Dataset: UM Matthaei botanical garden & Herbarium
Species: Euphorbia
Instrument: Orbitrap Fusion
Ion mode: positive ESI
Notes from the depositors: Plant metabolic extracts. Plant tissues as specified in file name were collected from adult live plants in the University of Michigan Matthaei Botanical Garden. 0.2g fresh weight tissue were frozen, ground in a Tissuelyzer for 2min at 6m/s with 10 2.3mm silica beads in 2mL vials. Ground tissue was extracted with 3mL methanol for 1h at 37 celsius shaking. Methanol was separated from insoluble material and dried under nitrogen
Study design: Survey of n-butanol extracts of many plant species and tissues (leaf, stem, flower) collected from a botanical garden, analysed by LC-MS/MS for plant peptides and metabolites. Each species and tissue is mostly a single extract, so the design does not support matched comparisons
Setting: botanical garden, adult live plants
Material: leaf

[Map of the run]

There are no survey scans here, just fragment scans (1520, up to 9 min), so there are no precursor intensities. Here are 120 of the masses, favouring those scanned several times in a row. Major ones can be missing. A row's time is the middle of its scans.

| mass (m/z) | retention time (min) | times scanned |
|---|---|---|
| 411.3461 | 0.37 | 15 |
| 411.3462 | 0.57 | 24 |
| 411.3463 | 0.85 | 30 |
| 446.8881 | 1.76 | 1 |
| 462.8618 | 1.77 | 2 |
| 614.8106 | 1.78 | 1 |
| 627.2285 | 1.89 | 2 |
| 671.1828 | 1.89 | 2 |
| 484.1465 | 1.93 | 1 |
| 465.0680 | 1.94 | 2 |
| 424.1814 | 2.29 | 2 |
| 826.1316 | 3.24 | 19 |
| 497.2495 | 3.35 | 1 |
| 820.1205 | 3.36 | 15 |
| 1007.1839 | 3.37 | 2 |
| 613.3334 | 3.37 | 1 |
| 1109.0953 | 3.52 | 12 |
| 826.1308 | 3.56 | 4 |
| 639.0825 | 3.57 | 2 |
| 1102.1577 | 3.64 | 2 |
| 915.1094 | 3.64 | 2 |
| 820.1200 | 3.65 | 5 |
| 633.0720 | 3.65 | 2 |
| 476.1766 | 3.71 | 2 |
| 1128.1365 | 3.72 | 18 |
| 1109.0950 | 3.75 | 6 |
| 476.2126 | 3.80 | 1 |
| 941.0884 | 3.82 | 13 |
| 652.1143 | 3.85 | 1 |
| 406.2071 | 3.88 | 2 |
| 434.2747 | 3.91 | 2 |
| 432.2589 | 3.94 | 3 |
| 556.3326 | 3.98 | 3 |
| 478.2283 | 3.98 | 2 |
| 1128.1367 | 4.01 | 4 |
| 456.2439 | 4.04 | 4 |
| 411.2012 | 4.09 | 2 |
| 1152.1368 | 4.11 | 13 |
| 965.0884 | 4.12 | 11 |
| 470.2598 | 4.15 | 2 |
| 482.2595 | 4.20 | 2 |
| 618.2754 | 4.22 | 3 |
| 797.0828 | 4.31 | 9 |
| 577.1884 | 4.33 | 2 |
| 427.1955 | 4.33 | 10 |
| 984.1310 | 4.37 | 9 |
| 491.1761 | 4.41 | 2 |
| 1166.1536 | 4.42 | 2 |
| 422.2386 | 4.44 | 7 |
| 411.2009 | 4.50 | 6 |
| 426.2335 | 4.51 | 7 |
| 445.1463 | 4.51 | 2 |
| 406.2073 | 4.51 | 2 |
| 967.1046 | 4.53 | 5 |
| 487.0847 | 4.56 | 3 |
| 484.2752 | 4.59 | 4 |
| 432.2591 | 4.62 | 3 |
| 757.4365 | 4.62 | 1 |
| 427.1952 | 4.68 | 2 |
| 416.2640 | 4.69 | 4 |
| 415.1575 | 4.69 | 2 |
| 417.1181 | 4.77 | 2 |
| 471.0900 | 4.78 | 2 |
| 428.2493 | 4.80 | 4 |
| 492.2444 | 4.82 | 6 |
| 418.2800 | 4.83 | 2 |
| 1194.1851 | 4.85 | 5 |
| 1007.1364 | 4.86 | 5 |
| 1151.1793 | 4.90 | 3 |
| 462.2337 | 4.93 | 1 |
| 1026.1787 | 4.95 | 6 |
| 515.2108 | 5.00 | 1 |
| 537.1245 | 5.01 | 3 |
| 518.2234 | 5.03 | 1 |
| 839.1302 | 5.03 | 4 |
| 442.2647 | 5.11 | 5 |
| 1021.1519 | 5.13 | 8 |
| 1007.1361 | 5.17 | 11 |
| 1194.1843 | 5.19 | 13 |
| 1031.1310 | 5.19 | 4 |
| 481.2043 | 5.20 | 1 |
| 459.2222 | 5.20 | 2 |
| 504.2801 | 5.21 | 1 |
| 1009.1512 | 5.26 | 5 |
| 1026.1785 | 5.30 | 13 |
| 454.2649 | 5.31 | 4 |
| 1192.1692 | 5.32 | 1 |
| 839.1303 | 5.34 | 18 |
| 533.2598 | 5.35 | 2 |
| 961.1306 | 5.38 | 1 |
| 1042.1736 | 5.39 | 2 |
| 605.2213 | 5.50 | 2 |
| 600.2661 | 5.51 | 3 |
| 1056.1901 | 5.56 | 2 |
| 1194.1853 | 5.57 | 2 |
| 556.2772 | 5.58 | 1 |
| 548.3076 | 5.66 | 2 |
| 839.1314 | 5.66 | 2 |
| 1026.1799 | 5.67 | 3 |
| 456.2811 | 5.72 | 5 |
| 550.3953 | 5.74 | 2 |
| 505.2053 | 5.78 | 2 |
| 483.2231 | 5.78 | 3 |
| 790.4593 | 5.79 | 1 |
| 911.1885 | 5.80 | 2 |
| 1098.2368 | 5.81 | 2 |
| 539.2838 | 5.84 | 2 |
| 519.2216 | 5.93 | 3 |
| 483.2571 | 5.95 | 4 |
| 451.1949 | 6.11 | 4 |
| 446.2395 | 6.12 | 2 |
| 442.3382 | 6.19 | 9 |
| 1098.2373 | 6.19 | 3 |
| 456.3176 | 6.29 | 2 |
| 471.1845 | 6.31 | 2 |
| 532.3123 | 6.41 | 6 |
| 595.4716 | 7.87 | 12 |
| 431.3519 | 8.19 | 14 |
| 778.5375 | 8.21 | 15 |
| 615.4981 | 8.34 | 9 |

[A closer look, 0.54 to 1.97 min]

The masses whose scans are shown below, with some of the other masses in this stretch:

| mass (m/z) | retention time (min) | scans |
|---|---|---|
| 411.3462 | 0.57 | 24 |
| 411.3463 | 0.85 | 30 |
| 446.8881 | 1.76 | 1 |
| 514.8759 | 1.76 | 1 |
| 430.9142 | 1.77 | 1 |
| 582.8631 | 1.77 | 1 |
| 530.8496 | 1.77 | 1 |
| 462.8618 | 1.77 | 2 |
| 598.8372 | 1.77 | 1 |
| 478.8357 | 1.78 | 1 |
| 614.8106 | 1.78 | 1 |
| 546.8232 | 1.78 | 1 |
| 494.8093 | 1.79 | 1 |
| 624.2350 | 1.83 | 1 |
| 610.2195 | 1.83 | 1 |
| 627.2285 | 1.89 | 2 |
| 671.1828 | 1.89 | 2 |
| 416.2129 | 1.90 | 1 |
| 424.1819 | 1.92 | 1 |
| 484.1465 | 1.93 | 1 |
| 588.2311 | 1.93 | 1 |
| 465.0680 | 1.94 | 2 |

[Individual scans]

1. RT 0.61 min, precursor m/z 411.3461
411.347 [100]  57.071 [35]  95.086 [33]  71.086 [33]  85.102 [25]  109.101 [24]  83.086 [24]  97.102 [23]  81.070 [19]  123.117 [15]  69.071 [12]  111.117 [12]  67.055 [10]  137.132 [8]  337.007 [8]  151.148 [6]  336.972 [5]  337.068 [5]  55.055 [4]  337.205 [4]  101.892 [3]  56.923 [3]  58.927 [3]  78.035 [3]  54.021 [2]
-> Likely formula C25H48O5 ([M+H-H2O]+, ion C25H47O4+).
Fragment ions: 411.347 = C25H47O4+ precursor; 151.148 = C11H19+; 137.132 = C10H17+; 123.117 = C9H15+; 111.117 = C8H15+; 109.101 = C8H13+; 97.102 = C7H13+; 95.086 = C7H11+; 85.102 = C6H13+; 83.086 = C6H11+; 81.070 = C6H9+; 71.086 = C5H11+; 69.071 = C5H9+; 67.055 = C5H7+; 57.071 = C4H9+; 55.055 = C4H7+

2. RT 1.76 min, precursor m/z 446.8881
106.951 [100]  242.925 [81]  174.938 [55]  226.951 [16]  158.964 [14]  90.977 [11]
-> Reads as inorganic or metal-containing ion.

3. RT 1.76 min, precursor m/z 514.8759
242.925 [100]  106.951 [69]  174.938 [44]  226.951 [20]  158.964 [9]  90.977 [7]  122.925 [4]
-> Reads as inorganic or metal-containing ion.

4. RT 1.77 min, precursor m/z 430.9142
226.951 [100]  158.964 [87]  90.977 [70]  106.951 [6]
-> Reads as salt cluster ion.

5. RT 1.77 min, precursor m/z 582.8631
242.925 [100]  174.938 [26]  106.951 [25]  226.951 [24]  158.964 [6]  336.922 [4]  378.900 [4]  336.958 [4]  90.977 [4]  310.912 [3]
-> Reads as inorganic or metal-containing ion.

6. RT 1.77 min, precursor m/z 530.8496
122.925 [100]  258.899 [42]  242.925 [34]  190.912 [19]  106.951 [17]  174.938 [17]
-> Reads as inorganic or metal-containing ion.

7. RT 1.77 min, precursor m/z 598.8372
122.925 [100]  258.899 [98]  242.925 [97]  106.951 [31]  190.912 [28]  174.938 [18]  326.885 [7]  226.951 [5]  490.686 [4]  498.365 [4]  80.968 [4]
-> Reads as inorganic or metal-containing ion.

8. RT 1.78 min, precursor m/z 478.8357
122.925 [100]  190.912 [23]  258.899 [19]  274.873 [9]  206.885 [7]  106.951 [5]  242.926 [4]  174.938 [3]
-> Reads as inorganic or metal-containing ion.

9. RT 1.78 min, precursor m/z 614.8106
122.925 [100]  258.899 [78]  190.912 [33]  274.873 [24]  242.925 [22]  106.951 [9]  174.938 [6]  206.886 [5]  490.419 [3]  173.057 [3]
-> Reads as inorganic or metal-containing ion.

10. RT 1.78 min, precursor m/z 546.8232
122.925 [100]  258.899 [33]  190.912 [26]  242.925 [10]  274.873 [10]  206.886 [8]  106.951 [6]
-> Reads as inorganic or metal-containing ion.

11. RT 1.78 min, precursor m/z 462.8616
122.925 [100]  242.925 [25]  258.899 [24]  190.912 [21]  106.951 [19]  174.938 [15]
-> Reads as inorganic or metal-containing ion.

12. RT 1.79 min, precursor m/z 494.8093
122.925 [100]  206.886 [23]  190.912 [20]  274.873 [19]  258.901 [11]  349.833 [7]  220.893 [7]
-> Reads as inorganic or metal-containing ion.

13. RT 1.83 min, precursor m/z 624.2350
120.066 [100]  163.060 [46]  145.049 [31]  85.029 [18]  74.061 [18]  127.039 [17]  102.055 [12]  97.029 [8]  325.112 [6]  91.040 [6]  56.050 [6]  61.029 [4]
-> Ion formula probably C22H42NO19+. Another ion of the same compound would help confirm this.
Fragment ions: 325.112 = C12H21O10+; 163.060 = C6H11O5+; 145.049 = C6H9O4+; 127.039 = C6H7O3+; 120.066 = C4H10NO3+; 102.055 = C4H8NO2+; 97.029 = C5H5O2+; 91.040 = C3H7O3+; 85.029 = C4H5O2+; 74.061 = C3H8NO+; 56.050 = C3H6N+

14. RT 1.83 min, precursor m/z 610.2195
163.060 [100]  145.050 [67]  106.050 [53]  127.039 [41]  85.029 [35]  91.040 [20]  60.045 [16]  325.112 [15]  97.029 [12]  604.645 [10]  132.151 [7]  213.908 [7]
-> Ion formula probably C21H40NO19+. Another ion of the same compound would help confirm this.
Fragment ions: 325.112 = C12H21O10+; 163.060 = C6H11O5+; 145.050 = C6H9O4+; 127.039 = C6H7O3+; 106.050 = C3H8NO3+; 97.029 = C5H5O2+; 91.040 = C3H7O3+; 85.029 = C4H5O2+; 60.045 = C2H6NO+

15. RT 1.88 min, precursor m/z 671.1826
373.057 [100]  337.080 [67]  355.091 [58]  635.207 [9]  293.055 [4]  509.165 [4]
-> Reads as siloxane background ion. A better scan would help confirm this.

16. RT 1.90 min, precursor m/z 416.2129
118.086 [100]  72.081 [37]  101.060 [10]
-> Low-mass fragments fit 118.086 C5H12NO2+, 101.060 C5H9O2+, 72.081 C4H10N+. Tentative formulas, best first: C16H34NO11+, score 0.79.

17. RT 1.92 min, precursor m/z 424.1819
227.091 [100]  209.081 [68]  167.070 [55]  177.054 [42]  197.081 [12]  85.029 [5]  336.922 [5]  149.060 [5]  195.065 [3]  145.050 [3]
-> Likely formula C17H26O11 ([M+NH4]+, ion C17H30NO11+).
Possible structures for C17H26O11 [M+NH4]+ (probability): COc1cc(C(O)C(O)CO)cc(OC)c1OC1OC(CO)C(O)C(O)C1O 0.15; COc1cc(C(O)C(CO)OC2OC(CO)C(O)C(O)C2O)cc(OC)c1O 0.13; COc1cc(C(OC2OC(CO)C(O)C(O)C2O)C(O)CO)cc(OC)c1O 0.12; COc1cc(C(O)C(O)COC2OC(CO)C(O)C(O)C2O)cc(OC)c1O 0.03; other 0.57
Fragment ions: 227.091 = C11H15O5+; 209.081 = C11H13O4+; 197.081 = C10H13O4+; 177.054 = C10H9O3+; 167.070 = C9H11O3+; 149.060 = C9H9O2+; 85.029 = C4H5O2+

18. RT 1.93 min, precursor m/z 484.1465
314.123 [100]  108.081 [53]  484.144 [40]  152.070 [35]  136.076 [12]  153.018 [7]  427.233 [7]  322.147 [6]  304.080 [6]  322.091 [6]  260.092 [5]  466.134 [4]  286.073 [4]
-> Likely formula C21H25NO12 ([M+H]+, ion C21H26NO12+).
Fragment ions: 484.144 = C21H26NO12+ precursor; 466.134 = C21H24NO11+ (loss of H2O); 322.091 = C15H16NO7+; 314.123 = C14H20NO7+; 260.092 = C14H14NO4+; 153.018 = C7H5O4+; 152.070 = C8H10NO2+; 136.076 = C8H10NO+; 108.081 = C7H10N+

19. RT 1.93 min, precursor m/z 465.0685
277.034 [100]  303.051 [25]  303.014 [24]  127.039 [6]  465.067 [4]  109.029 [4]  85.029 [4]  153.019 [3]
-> Likely formula C20H18O14 ([M+H-H2O]+, ion C20H17O13+).
Possible structures for C20H18O14 [M+H-H2O]+ (probability): O=C1OCC2OC(O)C(O)C(OC(=O)c3cc(O)c(O)c(O)c3-c3c1cc(O)c(O)c3O)C2O 0.05; O=C1OCC2OC(O)C(OC(=O)c3cc(O)c(O)c(O)c3-c3c1cc(O)c(O)c3O)C(O)C2O 0.04; O=C1OC2C(O)OC(CO)C(O)C2OC(=O)c2cc(O)c(O)c(O)c2-c2c1cc(O)c(O)c2O 0.04; O=CC(O)C1OC(=O)c2cc(O)c(O)c(O)c2-c2c(cc(O)c(O)c2O)C(=O)OCC(O)C1O 0.04; O=C1OCC2OC(O)C(O)C(O)C2OC(=O)c2cc(O)c(O)c(O)c2-c2c1cc(O)c(O)c2O 0.04; other 0.79
Fragment ions: 465.067 = C20H17O13+ precursor; 303.051 = C15H11O7+; 277.034 = C13H9O7+; 127.039 = C6H7O3+

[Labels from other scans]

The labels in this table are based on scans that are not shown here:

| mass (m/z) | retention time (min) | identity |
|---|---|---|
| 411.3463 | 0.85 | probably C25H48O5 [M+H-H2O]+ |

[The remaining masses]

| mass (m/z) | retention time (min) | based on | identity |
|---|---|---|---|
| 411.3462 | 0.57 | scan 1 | probably C25H48O5 [M+H-H2O]+ |
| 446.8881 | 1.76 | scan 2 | probably an inorganic or metal-containing ion |
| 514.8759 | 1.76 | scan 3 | probably an inorganic or metal-containing ion |
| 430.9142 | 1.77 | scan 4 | probably a salt cluster ion |
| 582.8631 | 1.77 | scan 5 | probably an inorganic or metal-containing ion |
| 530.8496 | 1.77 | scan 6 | probably an inorganic or metal-containing ion |
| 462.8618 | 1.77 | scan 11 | probably an inorganic or metal-containing ion |
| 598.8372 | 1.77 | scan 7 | probably an inorganic or metal-containing ion |
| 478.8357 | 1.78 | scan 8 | probably an inorganic or metal-containing ion |
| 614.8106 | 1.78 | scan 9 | probably an inorganic or metal-containing ion |
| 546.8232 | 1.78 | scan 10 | probably an inorganic or metal-containing ion |
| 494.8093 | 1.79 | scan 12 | probably an inorganic or metal-containing ion |
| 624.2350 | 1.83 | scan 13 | tentatively C22H42NO19+ |
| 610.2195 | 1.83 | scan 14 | tentatively C21H40NO19+ |
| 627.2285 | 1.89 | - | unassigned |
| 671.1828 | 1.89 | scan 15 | probably a siloxane background ion |
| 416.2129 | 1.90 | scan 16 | unassigned |
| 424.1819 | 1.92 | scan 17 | probably C17H26O11 [M+NH4]+ |
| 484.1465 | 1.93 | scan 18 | probably C21H25NO12 [M+H]+ |
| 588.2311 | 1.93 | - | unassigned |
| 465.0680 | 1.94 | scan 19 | probably C20H18O14 [M+H-H2O]+ |